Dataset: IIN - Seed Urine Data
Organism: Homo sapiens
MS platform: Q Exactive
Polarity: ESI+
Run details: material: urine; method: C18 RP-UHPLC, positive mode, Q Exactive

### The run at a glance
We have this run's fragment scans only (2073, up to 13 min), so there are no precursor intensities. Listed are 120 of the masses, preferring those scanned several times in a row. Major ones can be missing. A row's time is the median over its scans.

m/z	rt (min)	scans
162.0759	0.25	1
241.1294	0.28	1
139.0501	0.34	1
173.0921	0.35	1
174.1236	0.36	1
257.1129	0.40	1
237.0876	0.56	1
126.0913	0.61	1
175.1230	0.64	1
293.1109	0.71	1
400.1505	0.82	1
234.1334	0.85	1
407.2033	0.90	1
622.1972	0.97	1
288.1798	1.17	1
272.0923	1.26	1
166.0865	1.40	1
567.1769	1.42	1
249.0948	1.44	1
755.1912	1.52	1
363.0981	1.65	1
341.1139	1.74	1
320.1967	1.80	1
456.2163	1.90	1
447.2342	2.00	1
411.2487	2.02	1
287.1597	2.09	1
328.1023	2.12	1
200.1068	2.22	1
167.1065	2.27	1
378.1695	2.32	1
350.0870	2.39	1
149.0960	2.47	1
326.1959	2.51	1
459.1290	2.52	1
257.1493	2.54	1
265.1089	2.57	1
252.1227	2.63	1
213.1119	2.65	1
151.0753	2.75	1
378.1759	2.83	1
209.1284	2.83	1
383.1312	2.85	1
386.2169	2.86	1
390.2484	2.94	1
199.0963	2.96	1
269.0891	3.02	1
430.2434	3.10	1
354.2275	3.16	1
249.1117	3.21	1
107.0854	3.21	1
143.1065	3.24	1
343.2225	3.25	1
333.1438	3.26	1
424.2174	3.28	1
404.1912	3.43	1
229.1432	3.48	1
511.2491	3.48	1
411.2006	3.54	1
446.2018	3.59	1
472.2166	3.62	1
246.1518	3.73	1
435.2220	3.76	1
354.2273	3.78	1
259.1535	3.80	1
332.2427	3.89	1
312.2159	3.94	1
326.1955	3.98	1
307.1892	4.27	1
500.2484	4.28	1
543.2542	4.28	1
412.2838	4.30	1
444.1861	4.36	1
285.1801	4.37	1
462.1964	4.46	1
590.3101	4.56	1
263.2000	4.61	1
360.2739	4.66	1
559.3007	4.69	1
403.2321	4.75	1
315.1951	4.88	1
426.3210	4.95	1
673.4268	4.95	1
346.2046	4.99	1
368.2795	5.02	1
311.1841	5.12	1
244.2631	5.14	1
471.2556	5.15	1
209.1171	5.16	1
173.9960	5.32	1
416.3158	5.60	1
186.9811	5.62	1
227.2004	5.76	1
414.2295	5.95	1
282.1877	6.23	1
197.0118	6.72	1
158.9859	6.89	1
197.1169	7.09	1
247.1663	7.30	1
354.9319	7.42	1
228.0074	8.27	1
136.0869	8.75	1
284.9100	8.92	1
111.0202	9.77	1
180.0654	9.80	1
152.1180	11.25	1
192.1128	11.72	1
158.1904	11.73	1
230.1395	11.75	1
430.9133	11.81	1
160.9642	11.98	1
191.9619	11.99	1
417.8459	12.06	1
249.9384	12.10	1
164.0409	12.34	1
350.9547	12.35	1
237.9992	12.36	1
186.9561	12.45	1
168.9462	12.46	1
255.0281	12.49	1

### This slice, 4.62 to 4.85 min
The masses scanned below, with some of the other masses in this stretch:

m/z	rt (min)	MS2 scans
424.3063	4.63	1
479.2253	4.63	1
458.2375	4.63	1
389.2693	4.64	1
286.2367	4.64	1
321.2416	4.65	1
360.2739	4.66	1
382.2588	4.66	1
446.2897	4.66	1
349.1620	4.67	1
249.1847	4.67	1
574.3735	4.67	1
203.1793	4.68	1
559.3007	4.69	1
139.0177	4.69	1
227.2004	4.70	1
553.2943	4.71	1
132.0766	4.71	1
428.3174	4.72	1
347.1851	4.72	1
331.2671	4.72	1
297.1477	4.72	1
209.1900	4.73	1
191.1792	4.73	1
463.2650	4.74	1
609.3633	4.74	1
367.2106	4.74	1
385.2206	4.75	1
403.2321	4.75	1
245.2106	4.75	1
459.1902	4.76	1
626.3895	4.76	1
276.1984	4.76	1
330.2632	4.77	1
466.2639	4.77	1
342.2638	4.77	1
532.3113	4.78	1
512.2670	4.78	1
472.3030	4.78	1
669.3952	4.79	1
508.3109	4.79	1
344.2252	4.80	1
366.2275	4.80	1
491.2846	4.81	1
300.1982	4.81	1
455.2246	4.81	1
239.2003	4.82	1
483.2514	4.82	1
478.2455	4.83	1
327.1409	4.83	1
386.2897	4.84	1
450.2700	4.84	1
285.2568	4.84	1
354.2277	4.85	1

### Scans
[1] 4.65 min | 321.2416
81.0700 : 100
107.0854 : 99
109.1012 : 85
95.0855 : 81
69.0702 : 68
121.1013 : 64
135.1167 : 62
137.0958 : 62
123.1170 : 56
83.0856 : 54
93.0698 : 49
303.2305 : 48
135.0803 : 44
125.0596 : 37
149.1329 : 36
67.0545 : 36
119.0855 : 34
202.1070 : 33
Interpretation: Composition C20H33O3+; not identified further. (p = 1.00).
Assigned peaks: 303.2305: C20H31O2+ loss of H2O; 149.1329: C11H17+; 137.0958: C9H13O+; 135.1167: C10H15+; 135.0803: C9H11O+; 125.0596: C7H9O2+; 123.1170: C9H15+; 121.1013: C9H13+; 119.0855: C9H11+; 109.1012: C8H13+; 107.0854: C8H11+; 95.0855: C7H11+; 93.0698: C7H9+; 83.0856: C6H11+; 81.0700: C6H9+; 69.0702: C5H9+; 67.0545: C5H7+

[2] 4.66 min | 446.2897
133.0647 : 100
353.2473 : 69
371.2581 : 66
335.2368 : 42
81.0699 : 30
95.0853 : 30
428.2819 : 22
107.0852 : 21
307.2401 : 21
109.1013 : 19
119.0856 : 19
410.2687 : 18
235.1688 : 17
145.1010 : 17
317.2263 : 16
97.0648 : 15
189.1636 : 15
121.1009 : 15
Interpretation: Composition C26H40NO5+; not identified further. (p = 1.00).
Assigned peaks: 410.2687: C26H36NO3+ loss of 2 H2O; 371.2581: C24H35O3+ loss of C2H5NO2; 353.2473: C24H33O2+ loss of C2H7NO3; 335.2368: C24H31O+; 317.2263: C24H29+; 235.1688: C15H23O2+; 189.1636: C14H21+; 145.1010: C11H13+; 133.0647: C9H9O+; 121.1009: C9H13+; 119.0856: C9H11+; 109.1013: C8H13+; 107.0852: C8H11+; 97.0648: C6H9O+; 95.0853: C7H11+; 81.0699: C6H9+

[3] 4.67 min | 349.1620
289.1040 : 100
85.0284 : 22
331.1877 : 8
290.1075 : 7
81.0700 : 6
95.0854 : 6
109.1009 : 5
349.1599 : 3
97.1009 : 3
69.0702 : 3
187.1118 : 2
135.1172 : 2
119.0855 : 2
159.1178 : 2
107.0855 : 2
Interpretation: Tentative composition C17H26NaO6+. (p = 0.83).
Assigned peaks: 349.1599: C17H26NaO6+ precursor; 289.1040: C14H18NaO5+ loss of C3H8O; 109.1009: C8H13+; 95.0854: C7H11+; 85.0284: C4H5O2+; 81.0700: C6H9+

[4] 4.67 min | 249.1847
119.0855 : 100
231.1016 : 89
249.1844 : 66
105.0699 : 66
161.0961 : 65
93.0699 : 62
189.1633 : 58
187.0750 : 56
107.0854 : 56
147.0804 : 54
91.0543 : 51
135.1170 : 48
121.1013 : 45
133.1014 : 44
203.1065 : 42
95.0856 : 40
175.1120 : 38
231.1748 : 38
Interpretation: Composition C16H25O2+; not identified further. (p = 1.00).
Assigned peaks: 249.1844: C16H25O2+ precursor; 231.1748: C16H23O+ loss of H2O; 189.1633: C14H21+ loss of C2H4O2; 175.1120: C12H15O+ loss of C4H10O; 161.0961: C11H13O+ loss of C5H12O; 147.0804: C10H11O+; 135.1170: C10H15+; 133.1014: C10H13+; 121.1013: C9H13+; 119.0855: C9H11+; 107.0854: C8H11+; 105.0699: C8H9+; 95.0856: C7H11+; 93.0699: C7H9+; 91.0543: C7H7+

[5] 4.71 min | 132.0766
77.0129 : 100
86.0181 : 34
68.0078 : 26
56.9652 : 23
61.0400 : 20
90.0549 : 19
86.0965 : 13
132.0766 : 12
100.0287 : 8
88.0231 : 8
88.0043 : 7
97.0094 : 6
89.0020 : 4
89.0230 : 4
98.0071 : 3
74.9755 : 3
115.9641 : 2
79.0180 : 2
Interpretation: Ion C4H10N3O2+, likely [M+H]+ of C4H9N3O2; structure open. Some main peaks are unassigned, so the spectrum may be mixed.

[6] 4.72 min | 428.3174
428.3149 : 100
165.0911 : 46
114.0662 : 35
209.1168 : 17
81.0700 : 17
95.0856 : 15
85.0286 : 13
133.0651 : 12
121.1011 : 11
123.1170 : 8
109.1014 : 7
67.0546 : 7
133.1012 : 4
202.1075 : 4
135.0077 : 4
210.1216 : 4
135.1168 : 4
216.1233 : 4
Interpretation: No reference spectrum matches. Formula: undetermined. By mass alone: 135.1168 C10H15+, 133.1012 C10H13+, 123.1170 C9H15+, 121.1011 C9H13+, 114.0662 C4H8N3O+, 109.1014 C8H13+, 95.0856 C7H11+, 85.0286 C4H5O2+, 81.0700 C6H9+, 67.0546 C5H7+.

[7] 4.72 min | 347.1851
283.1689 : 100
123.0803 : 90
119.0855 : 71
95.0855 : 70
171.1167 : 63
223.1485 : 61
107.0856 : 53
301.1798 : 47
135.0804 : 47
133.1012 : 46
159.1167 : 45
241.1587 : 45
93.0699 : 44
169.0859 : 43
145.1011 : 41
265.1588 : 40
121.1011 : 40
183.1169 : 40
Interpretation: Composition C20H27O5+; not identified further. (p = 1.00).
Assigned peaks: 301.1798: C19H25O3+ loss of CH2O2; 283.1689: C19H23O2+ loss of CH2O2 + H2O; 265.1588: C19H21O+; 241.1587: C17H21O+; 223.1485: C17H19+; 183.1169: C14H15+; 171.1167: C13H15+; 169.0859: C9H13O3+; 159.1167: C12H15+; 145.1011: C11H13+; 135.0804: C9H11O+; 133.1012: C10H13+; 123.0803: C8H11O+; 121.1011: C9H13+; 119.0855: C9H11+; 107.0856: C8H11+; 95.0855: C7H11+; 93.0699: C7H9+

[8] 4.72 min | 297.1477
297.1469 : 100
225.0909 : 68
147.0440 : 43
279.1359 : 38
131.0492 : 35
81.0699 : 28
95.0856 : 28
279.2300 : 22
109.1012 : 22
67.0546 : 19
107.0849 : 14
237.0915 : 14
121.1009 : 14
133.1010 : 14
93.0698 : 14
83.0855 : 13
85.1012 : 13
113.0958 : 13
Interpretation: Tentative composition C19H21O3+. (p = 0.59).
Assigned peaks: 297.1469: C19H21O3+ precursor; 237.0915: C16H13O2+ loss of C3H8O; 225.0909: C15H13O2+ loss of C4H8O; 147.0440: C9H7O2+; 133.1010: C10H13+; 131.0492: C9H7O+; 121.1009: C9H13+; 113.0958: C7H13O+; 109.1012: C8H13+; 107.0849: C8H11+; 95.0856: C7H11+; 93.0698: C7H9+; 85.1012: C6H13+; 83.0855: C6H11+; 81.0699: C6H9+; 67.0546: C5H7+

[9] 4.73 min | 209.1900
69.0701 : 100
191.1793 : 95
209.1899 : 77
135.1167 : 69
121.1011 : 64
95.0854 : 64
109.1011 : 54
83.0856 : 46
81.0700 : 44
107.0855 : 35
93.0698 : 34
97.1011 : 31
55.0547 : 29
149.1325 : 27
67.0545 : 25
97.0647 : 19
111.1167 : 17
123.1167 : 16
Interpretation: Composition C14H25O+; not identified further. (p = 1.00).
Assigned peaks: 209.1899: C14H25O+ precursor; 191.1793: C14H23+ loss of H2O; 149.1325: C11H17+ loss of C3H8O; 135.1167: C10H15+ loss of C4H10O; 123.1167: C9H15+ loss of C5H10O; 121.1011: C9H13+ loss of C5H12O; 111.1167: C8H15+ loss of C6H10O; 109.1011: C8H13+; 107.0855: C8H11+; 97.1011: C7H13+; 97.0647: C6H9O+; 95.0854: C7H11+; 93.0698: C7H9+; 83.0856: C6H11+; 81.0700: C6H9+; 69.0701: C5H9+; 67.0545: C5H7+; 55.0547: C4H7+

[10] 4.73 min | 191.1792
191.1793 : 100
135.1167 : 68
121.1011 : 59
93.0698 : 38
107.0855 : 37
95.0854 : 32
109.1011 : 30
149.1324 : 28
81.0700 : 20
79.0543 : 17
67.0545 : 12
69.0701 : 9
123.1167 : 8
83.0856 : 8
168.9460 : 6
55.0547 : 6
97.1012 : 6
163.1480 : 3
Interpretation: Composition C14H23+; not identified further. (p = 1.00).
Assigned peaks: 191.1793: C14H23+ precursor; 163.1480: C12H19+ loss of C2H4; 149.1324: C11H17+ loss of C3H6; 135.1167: C10H15+ loss of C4H8; 123.1167: C9H15+ loss of C5H8; 121.1011: C9H13+ loss of C5H10; 109.1011: C8H13+ loss of C6H10; 107.0855: C8H11+ loss of C6H12; 97.1012: C7H13+ loss of C7H10; 95.0854: C7H11+ loss of C7H12; 93.0698: C7H9+ loss of C7H14; 83.0856: C6H11+; 81.0700: C6H9+; 79.0543: C6H7+; 69.0701: C5H9+; 67.0545: C5H7+; 55.0547: C4H7+

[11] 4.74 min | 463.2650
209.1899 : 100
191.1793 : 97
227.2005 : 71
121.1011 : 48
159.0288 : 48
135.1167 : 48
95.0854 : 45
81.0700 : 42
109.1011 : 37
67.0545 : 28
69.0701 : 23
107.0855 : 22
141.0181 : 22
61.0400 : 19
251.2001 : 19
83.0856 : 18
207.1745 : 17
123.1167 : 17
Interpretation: Tentative composition C24H40NaO7+. This ion alone may not settle the call. (p = 0.55).
Assigned peaks: 251.2001: C16H27O2+; 227.2005: C14H27O2+; 209.1899: C14H25O+; 207.1745: C14H23O+; 191.1793: C14H23+; 159.0288: C6H7O5+; 141.0181: C6H5O4+; 135.1167: C10H15+; 123.1167: C9H15+; 121.1011: C9H13+; 109.1011: C8H13+; 107.0855: C8H11+; 95.0854: C7H11+; 83.0856: C6H11+; 81.0700: C6H9+; 69.0701: C5H9+; 67.0545: C5H7+

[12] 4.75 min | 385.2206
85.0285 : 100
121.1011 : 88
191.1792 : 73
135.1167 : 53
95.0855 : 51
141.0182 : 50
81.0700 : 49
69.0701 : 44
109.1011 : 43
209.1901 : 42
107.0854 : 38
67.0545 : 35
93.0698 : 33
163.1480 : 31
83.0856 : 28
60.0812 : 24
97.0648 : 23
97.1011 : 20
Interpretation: Tentative composition C20H33O7+. (p = 0.53).
Assigned peaks: 209.1901: C14H25O+; 191.1792: C14H23+; 163.1480: C12H19+; 141.0182: C6H5O4+; 135.1167: C10H15+; 121.1011: C9H13+; 109.1011: C8H13+; 107.0854: C8H11+; 97.1011: C7H13+; 97.0648: C6H9O+; 95.0855: C7H11+; 93.0698: C7H9+; 85.0285: C4H5O2+; 83.0856: C6H11+; 81.0700: C6H9+; 69.0701: C5H9+; 67.0545: C5H7+

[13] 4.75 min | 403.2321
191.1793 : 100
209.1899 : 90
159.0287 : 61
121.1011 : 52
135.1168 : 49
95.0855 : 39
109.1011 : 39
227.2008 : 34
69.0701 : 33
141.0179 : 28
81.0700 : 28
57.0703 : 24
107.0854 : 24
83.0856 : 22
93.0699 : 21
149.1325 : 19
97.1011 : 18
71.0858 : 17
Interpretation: Composition C20H35O8+; not identified further. (p = 0.97).
Assigned peaks: 227.2008: C14H27O2+; 209.1899: C14H25O+; 191.1793: C14H23+; 159.0287: C6H7O5+; 149.1325: C11H17+; 141.0179: C6H5O4+; 135.1168: C10H15+; 121.1011: C9H13+; 109.1011: C8H13+; 107.0854: C8H11+; 97.1011: C7H13+; 95.0855: C7H11+; 93.0699: C7H9+; 83.0856: C6H11+; 81.0700: C6H9+; 71.0858: C5H11+; 69.0701: C5H9+; 57.0703: C4H9+

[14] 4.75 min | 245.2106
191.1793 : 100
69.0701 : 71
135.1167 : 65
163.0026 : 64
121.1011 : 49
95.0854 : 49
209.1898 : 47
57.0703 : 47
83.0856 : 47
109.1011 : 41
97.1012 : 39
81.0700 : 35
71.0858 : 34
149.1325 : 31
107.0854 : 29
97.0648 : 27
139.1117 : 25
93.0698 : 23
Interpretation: Ion C14H29O3+, likely [M+H]+ of C14H28O3; structure open. (p = 0.98).
Assigned peaks: 209.1898: C14H25O+ loss of 2 H2O; 191.1793: C14H23+ loss of 3 H2O; 149.1325: C11H17+; 121.1011: C9H13+; 109.1011: C8H13+; 107.0854: C8H11+; 97.1012: C7H13+; 97.0648: C6H9O+; 95.0854: C7H11+; 93.0698: C7H9+; 83.0856: C6H11+; 81.0700: C6H9+; 71.0858: C5H11+; 69.0701: C5H9+; 57.0703: C4H9+
Ranked candidates for C14H28O3 [M+H]+: 14-hydroxytetradecanoate, O=C(O)CCCCCCCCCCCCCO 0.18; hydroxytetradecanoate, CCCCCCCCCCCC(O)CC(=O)O 0.06; not listed 0.76

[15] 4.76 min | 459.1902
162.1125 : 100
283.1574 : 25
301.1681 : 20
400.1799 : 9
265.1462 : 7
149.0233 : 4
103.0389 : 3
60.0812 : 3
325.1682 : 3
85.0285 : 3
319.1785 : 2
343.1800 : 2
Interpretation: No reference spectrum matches. Candidate ion formulas, none certain: C19H31N4O7S+ 0.21; C27H27N2O5+ 0.15. Losses from the precursor: C6H8O6 to 283.1574. By mass alone: 162.1125 C7H16NO3+.

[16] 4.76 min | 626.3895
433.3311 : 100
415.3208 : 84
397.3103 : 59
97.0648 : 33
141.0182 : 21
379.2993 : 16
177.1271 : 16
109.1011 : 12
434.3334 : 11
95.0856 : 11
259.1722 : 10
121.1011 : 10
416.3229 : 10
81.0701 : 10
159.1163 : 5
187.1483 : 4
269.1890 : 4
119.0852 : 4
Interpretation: Ion C33H56NO10+, likely [M+NH4]+ of C33H52O10; structure open. (p = 0.91). Likely class: Steroids and steroid derivatives.
Assigned peaks: 433.3311: C27H45O4+; 415.3208: C27H43O3+; 397.3103: C27H41O2+; 269.1890: C19H25O+; 187.1483: C14H19+; 177.1271: C12H17O+; 159.1163: C12H15+; 141.0182: C6H5O4+; 121.1011: C9H13+; 119.0852: C9H11+; 109.1011: C8H13+; 97.0648: C6H9O+; 95.0856: C7H11+; 81.0701: C6H9+

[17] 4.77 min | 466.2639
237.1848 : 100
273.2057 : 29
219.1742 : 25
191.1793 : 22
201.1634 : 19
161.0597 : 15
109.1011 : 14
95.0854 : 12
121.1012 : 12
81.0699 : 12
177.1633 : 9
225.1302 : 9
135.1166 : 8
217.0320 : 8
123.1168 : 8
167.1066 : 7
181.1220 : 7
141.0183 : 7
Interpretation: Ion C21H40NO10+, likely [M+NH4]+ of C21H36O10; structure open. (p = 0.97).
Assigned peaks: 273.2057: C15H29O4+; 237.1848: C15H25O2+; 219.1742: C15H23O+; 201.1634: C15H21+; 191.1793: C14H23+; 181.1220: C11H17O2+; 177.1633: C13H21+; 167.1066: C10H15O2+; 161.0597: C10H9O2+; 141.0183: C6H5O4+; 135.1166: C10H15+; 123.1168: C9H15+; 121.1012: C9H13+; 109.1011: C8H13+; 95.0854: C7H11+; 81.0699: C6H9+

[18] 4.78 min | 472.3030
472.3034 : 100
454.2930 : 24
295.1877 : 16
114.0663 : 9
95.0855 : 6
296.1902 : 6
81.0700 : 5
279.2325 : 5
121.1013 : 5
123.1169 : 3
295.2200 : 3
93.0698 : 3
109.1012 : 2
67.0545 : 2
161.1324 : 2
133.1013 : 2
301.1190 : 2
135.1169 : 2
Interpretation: Tentative composition C26H43NNaO5+. (p = 0.62).
Assigned peaks: 472.3034: C26H43NNaO5+ precursor; 454.2930: C26H41NNaO4+ loss of H2O; 295.1877: C15H28NaO4+; 279.2325: C18H31O2+; 161.1324: C12H17+; 135.1169: C10H15+; 133.1013: C10H13+; 123.1169: C9H15+; 121.1013: C9H13+; 109.1012: C8H13+; 95.0855: C7H11+; 93.0698: C7H9+; 81.0700: C6H9+; 67.0545: C5H7+

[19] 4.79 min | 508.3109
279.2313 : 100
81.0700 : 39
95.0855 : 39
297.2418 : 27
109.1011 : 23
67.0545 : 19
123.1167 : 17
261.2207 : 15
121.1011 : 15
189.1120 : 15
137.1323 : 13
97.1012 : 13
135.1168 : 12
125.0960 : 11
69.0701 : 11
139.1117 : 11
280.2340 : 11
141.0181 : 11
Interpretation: Ion C24H46NO10+, likely [M+NH4]+ of C24H42O10; structure open. (p = 0.97).
Assigned peaks: 297.2418: C18H33O3+; 279.2313: C18H31O2+; 261.2207: C18H29O+; 189.1120: C9H17O4+; 141.0181: C6H5O4+; 139.1117: C9H15O+; 137.1323: C10H17+; 135.1168: C10H15+; 125.0960: C8H13O+; 123.1167: C9H15+; 121.1011: C9H13+; 109.1011: C8H13+; 97.1012: C7H13+; 95.0855: C7H11+; 81.0700: C6H9+; 69.0701: C5H9+; 67.0545: C5H7+
Ranked candidates for C24H42O10 [M+NH4]+: 12-Hydroxy-13-O-glucuronoside-octadec-9Z-enoate, CCCCCC(O)C(CC=CCCCCCCCC(=O)O)OC1OC(C(=O)O)C(O)C(O)C1O 0.11; 12-O-Glucuronoside-13-hydroxyoctadec-9Z-enoate, CCCCCC(OC1OC(C(=O)O)C(O)C(O)C1O)C(O)CC=CCCCCCCCC(=O)O 0.11; 9-Hydroxy-10-O-glucuronoside-12Z-octadecenoate, CCCCCC=CCC(OC1OC(C(=O)O)C(O)C(O)C1O)C(O)CCCCCCCC(=O)O 0.06; 10-Hydroxy-octadec-12Z-enoate-9-glucuronide, CCCCCC=CCC(O)C(CCCCCCCC(=O)O)OC1OC(C(=O)O)C(O)C(O)C1O 0.04; not listed 0.68

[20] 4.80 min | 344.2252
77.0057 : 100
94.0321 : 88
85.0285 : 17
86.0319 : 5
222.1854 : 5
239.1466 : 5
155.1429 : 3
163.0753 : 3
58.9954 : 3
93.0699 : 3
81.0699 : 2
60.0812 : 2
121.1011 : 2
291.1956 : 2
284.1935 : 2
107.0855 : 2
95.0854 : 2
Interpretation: Composition C18H34NO3S+; not identified further. (p = 0.93).
Assigned peaks: 239.1466: C14H23OS+; 222.1854: C14H24NO+; 94.0321: C2H8NOS+; 85.0285: C4H5O2+; 77.0057: C2H5OS+

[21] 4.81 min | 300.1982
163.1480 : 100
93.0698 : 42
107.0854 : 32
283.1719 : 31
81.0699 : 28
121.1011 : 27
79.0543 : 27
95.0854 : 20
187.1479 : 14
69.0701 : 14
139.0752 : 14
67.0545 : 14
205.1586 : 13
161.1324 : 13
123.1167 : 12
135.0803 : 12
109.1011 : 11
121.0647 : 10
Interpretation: Composition C16H30NO2S+; not identified further. (p = 0.93).
Assigned peaks: 283.1719: C16H27O2S+ loss of NH3; 205.1586: C14H21O+; 187.1479: C14H19+; 163.1480: C12H19+; 161.1324: C12H17+; 139.0752: C8H11O2+; 135.0803: C9H11O+; 123.1167: C9H15+; 121.1011: C9H13+; 121.0647: C8H9O+; 109.1011: C8H13+; 107.0854: C8H11+; 95.0854: C7H11+; 93.0698: C7H9+; 81.0699: C6H9+; 79.0543: C6H7+; 69.0701: C5H9+; 67.0545: C5H7+

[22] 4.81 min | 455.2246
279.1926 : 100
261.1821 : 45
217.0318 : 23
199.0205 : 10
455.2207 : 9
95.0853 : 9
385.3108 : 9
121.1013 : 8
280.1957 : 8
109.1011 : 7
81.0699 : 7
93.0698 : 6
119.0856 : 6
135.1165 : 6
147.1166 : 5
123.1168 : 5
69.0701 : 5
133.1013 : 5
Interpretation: Composition C21H36NaO9+; not identified further. (p = 0.91).
Assigned peaks: 455.2207: C21H36NaO9+ precursor; 279.1926: C15H28NaO3+; 261.1821: C15H26NaO2+; 217.0318: C6H10NaO7+; 199.0205: C6H8NaO6+; 147.1166: C11H15+; 135.1165: C10H15+; 133.1013: C10H13+; 123.1168: C9H15+; 121.1013: C9H13+; 119.0856: C9H11+; 109.1011: C8H13+; 95.0853: C7H11+; 93.0698: C7H9+; 81.0699: C6H9+; 69.0701: C5H9+

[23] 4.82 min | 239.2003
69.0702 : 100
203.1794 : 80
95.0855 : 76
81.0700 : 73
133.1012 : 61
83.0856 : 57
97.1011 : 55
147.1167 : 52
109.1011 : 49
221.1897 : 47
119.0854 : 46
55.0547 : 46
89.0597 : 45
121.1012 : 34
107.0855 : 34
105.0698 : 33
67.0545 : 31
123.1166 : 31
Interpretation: Composition C15H27O2+; not identified further. (p = 1.00).
Assigned peaks: 221.1897: C15H25O+ loss of H2O; 203.1794: C15H23+ loss of 2 H2O; 123.1166: C9H15+; 121.1012: C9H13+; 119.0854: C9H11+; 109.1011: C8H13+; 107.0855: C8H11+; 105.0698: C8H9+; 97.1011: C7H13+; 95.0855: C7H11+; 83.0856: C6H11+; 81.0700: C6H9+; 69.0702: C5H9+; 67.0545: C5H7+; 55.0547: C4H7+

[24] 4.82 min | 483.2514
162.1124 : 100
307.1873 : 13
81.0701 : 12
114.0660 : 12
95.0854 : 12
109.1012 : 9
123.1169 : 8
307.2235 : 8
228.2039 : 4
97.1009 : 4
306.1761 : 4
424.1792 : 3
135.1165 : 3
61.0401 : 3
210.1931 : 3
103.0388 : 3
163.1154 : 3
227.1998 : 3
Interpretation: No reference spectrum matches. Formula: undetermined. By mass alone: 162.1124 C7H16NO3+, 123.1169 C9H15+, 114.0660 C4H8N3O+, 109.1012 C8H13+, 95.0854 C7H11+, 81.0701 C6H9+.

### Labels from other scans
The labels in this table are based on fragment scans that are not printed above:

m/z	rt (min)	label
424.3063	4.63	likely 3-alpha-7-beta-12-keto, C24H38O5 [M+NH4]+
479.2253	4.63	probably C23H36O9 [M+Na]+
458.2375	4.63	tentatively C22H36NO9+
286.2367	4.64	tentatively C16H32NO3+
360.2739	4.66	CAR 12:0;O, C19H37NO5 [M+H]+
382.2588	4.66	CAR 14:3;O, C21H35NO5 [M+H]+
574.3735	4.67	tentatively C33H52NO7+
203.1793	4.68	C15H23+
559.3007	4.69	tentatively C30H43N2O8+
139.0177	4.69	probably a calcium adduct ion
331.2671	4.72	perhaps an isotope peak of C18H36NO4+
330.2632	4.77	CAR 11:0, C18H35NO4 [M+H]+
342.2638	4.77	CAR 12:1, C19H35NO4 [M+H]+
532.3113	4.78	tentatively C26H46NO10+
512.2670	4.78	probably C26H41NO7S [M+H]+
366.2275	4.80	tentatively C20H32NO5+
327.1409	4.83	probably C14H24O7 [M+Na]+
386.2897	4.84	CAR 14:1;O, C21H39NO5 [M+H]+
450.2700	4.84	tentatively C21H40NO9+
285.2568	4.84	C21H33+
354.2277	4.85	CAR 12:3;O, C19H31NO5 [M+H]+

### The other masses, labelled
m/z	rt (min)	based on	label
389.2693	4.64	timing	probably [M+H-H2O]+ of the molecule that gives 424.3063 (likely 3-alpha-7-beta-12-keto)
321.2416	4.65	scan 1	C20H33O3+
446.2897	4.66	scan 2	C26H40NO5+
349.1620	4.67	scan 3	tentatively C17H26NaO6+
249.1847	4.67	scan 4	C16H25O2+
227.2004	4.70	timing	probably [M+H-H2O]+ of the molecule that gives 245.2106 (C14H28O3)
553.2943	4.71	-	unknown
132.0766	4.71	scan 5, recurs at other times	probably C4H9N3O2 [M+H]+ (the spectrum may be mixed) (perhaps background, or a peak's tail)
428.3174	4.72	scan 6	unknown
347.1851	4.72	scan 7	C20H27O5+
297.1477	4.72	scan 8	tentatively C19H21O3+
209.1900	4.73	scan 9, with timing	probably [M+H-2H2O]+ of the molecule that gives 245.2106 (C14H28O3)
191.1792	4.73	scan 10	C14H23+
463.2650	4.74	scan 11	tentatively C24H40NaO7+
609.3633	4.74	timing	probably [M+H]+ of the molecule that gives 626.3895 (C33H52O10)
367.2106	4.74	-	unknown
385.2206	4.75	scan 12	tentatively C20H33O7+
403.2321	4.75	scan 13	C20H35O8+
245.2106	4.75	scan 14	probably C14H28O3 [M+H]+
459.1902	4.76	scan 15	unknown
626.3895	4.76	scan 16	probably C33H52O10 [M+NH4]+
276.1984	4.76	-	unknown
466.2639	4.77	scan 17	probably C21H36O10 [M+NH4]+
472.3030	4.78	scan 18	tentatively C26H43NNaO5+
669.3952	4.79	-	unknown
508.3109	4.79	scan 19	probably C24H42O10 [M+NH4]+
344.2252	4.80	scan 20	C18H34NO3S+
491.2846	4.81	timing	probably [M+H]+ of the molecule that gives 508.3109 (C24H42O10)
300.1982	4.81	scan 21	C16H30NO2S+
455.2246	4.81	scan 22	C21H36NaO9+
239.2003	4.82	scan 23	C15H27O2+
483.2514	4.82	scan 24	unknown
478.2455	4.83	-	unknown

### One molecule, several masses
- At 4.63 min, 2 masses probably come from one molecule, likely 3-alpha-7-beta-12-keto (C24H38O5): 424.3063 [M+NH4]+ and 389.2693 [M+H-H2O]+.
- At 4.75 min, 3 masses probably come from one molecule, C14H28O3: 245.2106 [M+H]+, 227.2004 [M+H-H2O]+ and 209.1900 [M+H-2H2O]+.
- At 4.76 min, 2 masses probably come from one molecule, C33H52O10: 626.3895 [M+NH4]+ and 609.3633 [M+H]+.
- At 4.79 min, 2 masses probably come from one molecule, C24H42O10: 508.3109 [M+NH4]+ and 491.2846 [M+H]+.